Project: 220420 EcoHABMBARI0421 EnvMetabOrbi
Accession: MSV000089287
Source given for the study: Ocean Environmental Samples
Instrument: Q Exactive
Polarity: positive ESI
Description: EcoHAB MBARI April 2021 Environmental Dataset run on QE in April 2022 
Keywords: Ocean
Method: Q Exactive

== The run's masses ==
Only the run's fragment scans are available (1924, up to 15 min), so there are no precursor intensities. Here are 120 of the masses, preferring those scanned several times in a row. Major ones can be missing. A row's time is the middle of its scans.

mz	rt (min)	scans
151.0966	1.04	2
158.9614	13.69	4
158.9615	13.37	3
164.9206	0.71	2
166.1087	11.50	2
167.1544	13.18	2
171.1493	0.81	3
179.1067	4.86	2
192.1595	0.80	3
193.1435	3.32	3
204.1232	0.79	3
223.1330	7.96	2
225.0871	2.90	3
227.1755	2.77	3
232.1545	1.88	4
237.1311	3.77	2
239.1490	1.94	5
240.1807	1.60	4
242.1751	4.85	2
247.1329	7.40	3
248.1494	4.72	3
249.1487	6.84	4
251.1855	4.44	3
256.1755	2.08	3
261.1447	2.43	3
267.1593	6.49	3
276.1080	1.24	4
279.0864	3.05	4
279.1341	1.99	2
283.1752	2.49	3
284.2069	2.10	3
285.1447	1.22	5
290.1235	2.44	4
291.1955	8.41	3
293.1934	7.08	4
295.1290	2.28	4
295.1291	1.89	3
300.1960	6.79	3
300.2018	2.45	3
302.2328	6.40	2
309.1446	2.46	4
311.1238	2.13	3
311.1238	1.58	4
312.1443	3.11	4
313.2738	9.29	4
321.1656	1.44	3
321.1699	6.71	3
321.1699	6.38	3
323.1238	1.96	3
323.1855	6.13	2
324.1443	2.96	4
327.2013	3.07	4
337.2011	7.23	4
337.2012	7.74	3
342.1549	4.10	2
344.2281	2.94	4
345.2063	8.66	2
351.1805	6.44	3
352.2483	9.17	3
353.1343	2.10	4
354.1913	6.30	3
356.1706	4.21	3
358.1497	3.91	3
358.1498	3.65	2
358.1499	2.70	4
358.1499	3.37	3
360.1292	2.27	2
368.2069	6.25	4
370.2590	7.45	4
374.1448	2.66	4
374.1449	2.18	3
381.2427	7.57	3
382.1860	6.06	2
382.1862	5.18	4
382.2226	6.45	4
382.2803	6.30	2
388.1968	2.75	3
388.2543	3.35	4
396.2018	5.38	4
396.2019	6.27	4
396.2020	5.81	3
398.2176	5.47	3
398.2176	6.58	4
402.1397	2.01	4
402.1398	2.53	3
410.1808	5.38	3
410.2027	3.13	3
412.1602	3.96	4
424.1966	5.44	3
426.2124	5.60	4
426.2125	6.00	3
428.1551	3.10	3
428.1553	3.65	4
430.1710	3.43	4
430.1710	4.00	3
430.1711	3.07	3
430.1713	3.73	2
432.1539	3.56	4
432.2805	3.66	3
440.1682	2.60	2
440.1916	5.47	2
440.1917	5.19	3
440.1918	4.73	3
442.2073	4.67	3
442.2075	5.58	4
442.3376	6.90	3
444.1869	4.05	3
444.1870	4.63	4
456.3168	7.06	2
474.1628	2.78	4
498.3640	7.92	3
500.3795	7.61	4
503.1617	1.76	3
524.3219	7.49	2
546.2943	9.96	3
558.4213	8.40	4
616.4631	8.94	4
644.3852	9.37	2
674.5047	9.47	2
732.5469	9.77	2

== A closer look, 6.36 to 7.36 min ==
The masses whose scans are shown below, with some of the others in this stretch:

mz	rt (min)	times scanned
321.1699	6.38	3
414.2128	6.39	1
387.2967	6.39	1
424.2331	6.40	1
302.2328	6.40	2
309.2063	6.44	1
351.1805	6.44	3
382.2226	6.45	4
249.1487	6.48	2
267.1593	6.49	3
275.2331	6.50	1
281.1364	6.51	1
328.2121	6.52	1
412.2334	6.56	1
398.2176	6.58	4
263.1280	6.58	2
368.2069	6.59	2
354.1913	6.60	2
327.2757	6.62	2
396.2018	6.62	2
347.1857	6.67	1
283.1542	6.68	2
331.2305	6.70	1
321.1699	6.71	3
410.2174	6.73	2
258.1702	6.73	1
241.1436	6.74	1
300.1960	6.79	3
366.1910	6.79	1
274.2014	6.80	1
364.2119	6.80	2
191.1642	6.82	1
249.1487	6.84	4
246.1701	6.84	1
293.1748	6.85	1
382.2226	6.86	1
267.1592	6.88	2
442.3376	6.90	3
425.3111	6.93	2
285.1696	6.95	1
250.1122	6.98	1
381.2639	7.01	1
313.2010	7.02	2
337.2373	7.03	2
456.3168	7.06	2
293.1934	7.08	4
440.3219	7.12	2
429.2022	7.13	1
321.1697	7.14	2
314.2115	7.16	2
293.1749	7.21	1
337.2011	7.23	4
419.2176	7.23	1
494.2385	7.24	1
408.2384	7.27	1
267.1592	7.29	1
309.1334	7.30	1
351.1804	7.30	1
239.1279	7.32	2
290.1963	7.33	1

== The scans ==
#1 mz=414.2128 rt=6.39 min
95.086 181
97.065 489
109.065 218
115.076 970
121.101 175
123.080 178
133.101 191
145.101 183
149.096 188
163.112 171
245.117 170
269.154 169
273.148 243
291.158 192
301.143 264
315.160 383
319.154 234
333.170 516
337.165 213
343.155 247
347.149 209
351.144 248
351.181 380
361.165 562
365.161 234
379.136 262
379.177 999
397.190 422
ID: Mass differences fit H2O + NH3 to 379.177. Likely formula C20H28O8 ([M+NH4]+, ion C20H32NO8+).

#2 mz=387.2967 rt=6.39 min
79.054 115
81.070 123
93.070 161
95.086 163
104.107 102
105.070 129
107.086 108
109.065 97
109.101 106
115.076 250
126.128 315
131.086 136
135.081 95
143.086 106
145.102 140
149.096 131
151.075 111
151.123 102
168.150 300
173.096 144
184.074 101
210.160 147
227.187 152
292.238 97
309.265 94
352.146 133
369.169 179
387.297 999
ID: Fragments with one fitting formula: 168.150 C9H18N3+, 126.128 C8H16N+, 115.076 C6H11O2+, 95.086 C7H11+, 93.070 C7H9+. Formula candidates: C19H39N4O4+ 0.50. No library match.

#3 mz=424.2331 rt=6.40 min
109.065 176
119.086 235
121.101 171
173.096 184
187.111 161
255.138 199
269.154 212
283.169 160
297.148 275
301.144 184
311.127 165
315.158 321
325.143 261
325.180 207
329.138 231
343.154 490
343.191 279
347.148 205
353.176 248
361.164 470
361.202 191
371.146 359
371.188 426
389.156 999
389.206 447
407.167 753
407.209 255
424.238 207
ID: Likely formula C22H30O7 ([M+NH4]+, ion C22H34NO7+).

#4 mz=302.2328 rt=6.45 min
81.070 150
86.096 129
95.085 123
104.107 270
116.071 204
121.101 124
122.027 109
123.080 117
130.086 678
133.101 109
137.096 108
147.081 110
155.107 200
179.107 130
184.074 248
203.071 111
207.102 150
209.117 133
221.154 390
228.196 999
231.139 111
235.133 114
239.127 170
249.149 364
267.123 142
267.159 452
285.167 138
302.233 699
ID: Likely formula C16H31NO4 ([M+H]+, ion C16H32NO4+). A better scan would help confirm this.

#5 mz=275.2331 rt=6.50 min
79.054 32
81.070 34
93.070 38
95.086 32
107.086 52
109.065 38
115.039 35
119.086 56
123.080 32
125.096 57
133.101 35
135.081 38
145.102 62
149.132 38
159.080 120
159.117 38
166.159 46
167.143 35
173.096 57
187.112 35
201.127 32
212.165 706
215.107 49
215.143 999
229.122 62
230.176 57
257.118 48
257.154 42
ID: Fragments with one fitting formula: 125.096 C8H13O+. Formula: undetermined. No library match.

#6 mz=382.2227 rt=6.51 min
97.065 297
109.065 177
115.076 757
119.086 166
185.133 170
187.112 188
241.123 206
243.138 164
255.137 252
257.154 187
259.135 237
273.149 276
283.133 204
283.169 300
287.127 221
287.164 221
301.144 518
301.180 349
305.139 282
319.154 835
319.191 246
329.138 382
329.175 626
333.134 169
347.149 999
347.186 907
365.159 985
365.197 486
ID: Mass differences fit NH3 to 365.197, H2O + NH3 to 347.186. Fragments with one fitting formula: 119.086 C9H11+, 115.076 C6H11O2+, 109.065 C7H9O+, 97.065 C6H9O+. Formula: undetermined. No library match.

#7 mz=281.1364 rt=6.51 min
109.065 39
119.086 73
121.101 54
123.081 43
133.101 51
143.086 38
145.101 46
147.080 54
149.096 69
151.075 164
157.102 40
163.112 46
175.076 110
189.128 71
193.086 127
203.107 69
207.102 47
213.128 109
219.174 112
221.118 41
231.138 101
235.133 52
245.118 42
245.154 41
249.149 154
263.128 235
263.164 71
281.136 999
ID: Fragments with one fitting formula: 145.101 C11H13+, 133.101 C10H13+, 123.081 C8H11O+, 121.101 C9H13+, 119.086 C9H11+. Formula: undetermined. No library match.

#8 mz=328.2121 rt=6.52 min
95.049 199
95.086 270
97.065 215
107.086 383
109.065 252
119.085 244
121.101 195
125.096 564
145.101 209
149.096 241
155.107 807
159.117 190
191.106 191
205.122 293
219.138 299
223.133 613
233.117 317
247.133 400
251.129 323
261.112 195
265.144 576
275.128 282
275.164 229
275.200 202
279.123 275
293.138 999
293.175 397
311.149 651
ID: Mass differences fit H2O + NH3 to 293.175. Likely formula C17H26O5 ([M+NH4]+, ion C17H30NO5+).

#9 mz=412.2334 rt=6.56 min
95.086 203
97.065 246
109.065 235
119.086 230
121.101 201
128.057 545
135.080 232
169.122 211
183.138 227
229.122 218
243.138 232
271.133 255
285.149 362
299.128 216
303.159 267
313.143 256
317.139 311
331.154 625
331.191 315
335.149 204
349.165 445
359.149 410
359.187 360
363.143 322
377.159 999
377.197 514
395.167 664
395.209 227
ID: Mass differences fit H2O + NH3 to 377.197. Best ion formula, uncertain: C21H34NO7+.

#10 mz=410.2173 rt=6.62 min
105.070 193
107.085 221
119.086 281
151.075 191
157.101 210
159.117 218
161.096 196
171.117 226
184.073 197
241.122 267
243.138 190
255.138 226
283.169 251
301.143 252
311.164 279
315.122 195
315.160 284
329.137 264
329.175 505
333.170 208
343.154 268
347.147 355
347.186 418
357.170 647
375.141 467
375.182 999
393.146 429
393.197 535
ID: Fragments with one fitting formula: 171.117 C13H15+, 161.096 C11H13O+, 159.117 C12H15+, 157.101 C12H13+, 107.085 C8H11+. Formula: undetermined. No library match.

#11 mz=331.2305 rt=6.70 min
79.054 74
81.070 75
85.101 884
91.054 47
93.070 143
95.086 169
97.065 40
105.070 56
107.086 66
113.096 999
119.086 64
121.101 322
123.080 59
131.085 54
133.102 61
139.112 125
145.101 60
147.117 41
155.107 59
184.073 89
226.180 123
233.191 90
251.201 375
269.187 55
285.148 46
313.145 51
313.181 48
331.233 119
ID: Fragments with one fitting formula: 121.101 C9H13+, 113.096 C7H13O+, 95.086 C7H11+, 93.070 C7H9+, 85.101 C6H13+. Formula candidates: C18H35O3S+ 0.35. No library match.

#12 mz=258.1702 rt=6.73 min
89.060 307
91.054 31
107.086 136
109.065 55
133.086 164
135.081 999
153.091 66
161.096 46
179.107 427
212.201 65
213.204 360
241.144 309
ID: Mass differences fit NH3 to 241.144. [M+NH4]+ of C13H20O4; a weak lead is 2-[2-[2-(3-methylphenoxy)ethoxy]ethoxy]ethanol, Cc1cccc(OCCOCCOCCO)c1 or something close to it.
Candidates for C13H20O4 [M+NH4]+, with the chance of each:
- 2-[2-[2-(3-methylphenoxy)ethoxy]ethoxy]ethanol, Cc1cccc(OCCOCCOCCO)c1: 27%
- 2-[2-[2-(4-methylphenoxy)ethoxy]ethoxy]ethanol, Cc1ccc(OCCOCCOCCO)cc1: 10%
- 2-[2-[2-(2-methylphenoxy)ethoxy]ethoxy]ethanol, Cc1ccccc1OCCOCCOCCO: 4%
- not listed: 59%

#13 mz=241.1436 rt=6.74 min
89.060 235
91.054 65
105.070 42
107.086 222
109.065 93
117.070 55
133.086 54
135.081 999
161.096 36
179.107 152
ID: Comes out with scan 12, and the two masses fit one molecule, C13H20O4, as [M+NH4]+ there and [M+H]+ here. [M+H]+ of C13H20O4; a weak lead is 2-[2-[2-(3-methylphenoxy)ethoxy]ethoxy]ethanol, Cc1cccc(OCCOCCOCCO)c1 or something close to it.
Candidates for C13H20O4 [M+H]+, with the chance of each:
- 2-[2-[2-(3-methylphenoxy)ethoxy]ethoxy]ethanol, Cc1cccc(OCCOCCOCCO)c1: 10%
- 2-[2-[2-(4-methylphenoxy)ethoxy]ethoxy]ethanol, Cc1ccc(OCCOCCOCCO)cc1: 8%
- not listed: 82%

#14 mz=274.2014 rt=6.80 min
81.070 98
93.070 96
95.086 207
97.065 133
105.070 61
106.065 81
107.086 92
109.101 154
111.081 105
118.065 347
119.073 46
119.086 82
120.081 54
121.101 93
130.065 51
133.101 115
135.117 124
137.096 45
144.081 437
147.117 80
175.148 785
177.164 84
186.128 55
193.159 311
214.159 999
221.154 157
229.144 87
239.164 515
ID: Mass differences fit H2O + NH3 to 239.164. Ion formula C14H28NO4+; adduct and structure open.

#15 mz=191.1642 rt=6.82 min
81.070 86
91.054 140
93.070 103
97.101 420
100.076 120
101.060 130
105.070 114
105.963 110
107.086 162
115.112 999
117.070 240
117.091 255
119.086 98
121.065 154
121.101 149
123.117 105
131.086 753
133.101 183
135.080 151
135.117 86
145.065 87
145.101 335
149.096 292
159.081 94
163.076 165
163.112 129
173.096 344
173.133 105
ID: Best ion formula, uncertain: C10H23O3+.

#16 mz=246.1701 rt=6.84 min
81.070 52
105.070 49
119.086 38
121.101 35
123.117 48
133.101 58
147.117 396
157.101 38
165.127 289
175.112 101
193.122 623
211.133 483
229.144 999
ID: Mass differences fit NH3 to 229.144, H2O + NH3 to 211.133. Likely the lipid FA 12:2;O2 (C12H20O4, [M+NH4]+).

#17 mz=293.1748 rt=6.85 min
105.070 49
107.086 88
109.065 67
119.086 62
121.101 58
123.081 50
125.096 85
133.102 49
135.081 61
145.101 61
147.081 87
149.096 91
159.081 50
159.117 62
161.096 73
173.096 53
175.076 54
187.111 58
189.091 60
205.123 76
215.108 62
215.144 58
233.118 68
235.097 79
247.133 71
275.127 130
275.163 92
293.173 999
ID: Mass differences fit C2H6O to 247.133. Ion formula C17H25O4+; adduct and structure open.

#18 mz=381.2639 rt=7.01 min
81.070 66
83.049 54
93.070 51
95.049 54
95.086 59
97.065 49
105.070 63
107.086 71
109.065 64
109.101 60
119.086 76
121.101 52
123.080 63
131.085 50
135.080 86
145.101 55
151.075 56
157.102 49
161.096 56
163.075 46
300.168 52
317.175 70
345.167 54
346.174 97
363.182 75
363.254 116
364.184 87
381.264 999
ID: Mass differences fit H2O to 363.254. Best ion formula, uncertain: C22H37O5+.

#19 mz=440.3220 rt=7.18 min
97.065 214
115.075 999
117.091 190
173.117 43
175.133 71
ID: Likely formula C21H42O8 ([M+NH4]+, ion C21H46NO8+).
Candidates for C21H42O8 [M+NH4]+, with the chance of each:
- CC(O)COC(C)COC(C)COC(C)COC(C)COC(C)COCC1CO1 (in silico): 13%
- not listed: 87%

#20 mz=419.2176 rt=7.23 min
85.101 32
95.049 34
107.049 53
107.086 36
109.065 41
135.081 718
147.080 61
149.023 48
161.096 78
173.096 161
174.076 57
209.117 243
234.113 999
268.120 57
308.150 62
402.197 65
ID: Likely formula C22H27NO6 ([M+NH4]+, ion C22H31N2O6+). Likely class: Benzene and substituted derivatives.
Candidates for C22H27NO6 [M+NH4]+, with the chance of each:
- CC(C)(c1ccc(OCC(O)CO)cc1)c1ccc(OCC2CNC(=O)O2)cc1 (in silico): 19%
- not listed: 81%

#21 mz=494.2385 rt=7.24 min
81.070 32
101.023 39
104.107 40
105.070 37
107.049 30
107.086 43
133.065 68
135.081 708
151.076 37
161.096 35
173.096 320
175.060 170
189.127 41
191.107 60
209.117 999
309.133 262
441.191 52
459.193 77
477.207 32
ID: Likely formula C25H32O9 ([M+NH4]+, ion C25H36NO9+).

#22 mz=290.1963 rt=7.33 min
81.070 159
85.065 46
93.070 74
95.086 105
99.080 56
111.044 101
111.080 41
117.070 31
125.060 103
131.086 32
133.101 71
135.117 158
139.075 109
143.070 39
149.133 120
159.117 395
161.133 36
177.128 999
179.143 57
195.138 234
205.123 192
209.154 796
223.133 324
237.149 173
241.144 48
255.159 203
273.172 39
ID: Ion formula C14H28NO5+; adduct and structure open.

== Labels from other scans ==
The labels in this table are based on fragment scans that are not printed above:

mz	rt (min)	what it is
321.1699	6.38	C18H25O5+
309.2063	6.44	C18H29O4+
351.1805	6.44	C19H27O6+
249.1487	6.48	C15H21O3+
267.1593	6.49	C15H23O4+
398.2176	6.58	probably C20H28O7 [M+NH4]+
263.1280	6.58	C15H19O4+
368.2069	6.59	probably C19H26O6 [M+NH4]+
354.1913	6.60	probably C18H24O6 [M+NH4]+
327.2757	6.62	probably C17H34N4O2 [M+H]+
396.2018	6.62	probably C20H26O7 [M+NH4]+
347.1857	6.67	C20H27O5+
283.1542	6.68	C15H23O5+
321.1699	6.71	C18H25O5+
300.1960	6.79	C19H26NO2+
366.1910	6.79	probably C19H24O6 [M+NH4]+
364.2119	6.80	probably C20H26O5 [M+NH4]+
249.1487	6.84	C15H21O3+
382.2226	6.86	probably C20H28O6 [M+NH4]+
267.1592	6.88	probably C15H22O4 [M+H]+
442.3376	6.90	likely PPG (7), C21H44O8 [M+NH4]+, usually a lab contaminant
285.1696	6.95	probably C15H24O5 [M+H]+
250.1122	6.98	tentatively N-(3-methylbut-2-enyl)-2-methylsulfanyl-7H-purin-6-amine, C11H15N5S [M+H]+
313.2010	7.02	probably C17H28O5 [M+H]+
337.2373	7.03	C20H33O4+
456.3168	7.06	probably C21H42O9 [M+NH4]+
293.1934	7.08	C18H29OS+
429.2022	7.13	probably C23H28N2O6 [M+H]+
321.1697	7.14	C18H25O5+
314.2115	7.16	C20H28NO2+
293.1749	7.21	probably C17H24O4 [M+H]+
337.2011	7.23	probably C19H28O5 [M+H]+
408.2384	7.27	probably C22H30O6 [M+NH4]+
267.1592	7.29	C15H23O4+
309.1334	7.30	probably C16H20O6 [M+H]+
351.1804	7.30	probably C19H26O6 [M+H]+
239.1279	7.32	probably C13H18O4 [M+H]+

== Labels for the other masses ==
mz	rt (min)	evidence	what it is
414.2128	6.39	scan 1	probably C20H28O8 [M+NH4]+
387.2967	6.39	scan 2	unlabelled
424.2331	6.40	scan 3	probably C22H30O7 [M+NH4]+
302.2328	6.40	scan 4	probably C16H31NO4 [M+H]+
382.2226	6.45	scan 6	unlabelled
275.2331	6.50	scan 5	unlabelled
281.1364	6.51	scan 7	unlabelled
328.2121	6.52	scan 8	probably C17H26O5 [M+NH4]+
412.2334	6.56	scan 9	tentatively C21H34NO7+
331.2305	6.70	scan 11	unlabelled
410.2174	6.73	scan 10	unlabelled
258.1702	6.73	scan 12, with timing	probably [M+NH4]+ of the molecule that gives 241.1436 (C13H20O4), usually a lab contaminant
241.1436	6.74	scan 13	tentatively 2-[2-[2-(3-methylphenoxy)ethoxy]ethoxy]ethanol or an isomer, C13H20O4 [M+H]+, usually a lab contaminant
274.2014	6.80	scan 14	C14H28NO4+
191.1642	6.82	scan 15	tentatively C10H23O3+
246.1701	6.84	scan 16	likely FA 12:2;O2, C12H20O4 [M+NH4]+
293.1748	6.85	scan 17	C17H25O4+
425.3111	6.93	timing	probably [M+H]+ of the molecule that gives 442.3376 (likely PPG (7)), usually a lab contaminant
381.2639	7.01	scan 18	tentatively C22H37O5+
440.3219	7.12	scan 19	probably C21H42O8 [M+NH4]+
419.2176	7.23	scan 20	probably C22H27NO6 [M+NH4]+
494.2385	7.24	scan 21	probably C25H32O9 [M+NH4]+
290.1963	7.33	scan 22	C14H28NO5+

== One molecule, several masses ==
- At 6.74 min, 2 masses probably come from one molecule, tentatively 2-[2-[2-(3-methylphenoxy)ethoxy]ethoxy]ethanol or an isomer (C13H20O4), usually a lab contaminant: 241.1436 [M+H]+ and 258.1702 [M+NH4]+.
- At 6.90 min, 2 masses probably come from one molecule, likely PPG (7) (C21H44O8), usually a lab contaminant: 442.3376 [M+NH4]+ and 425.3111 [M+H]+.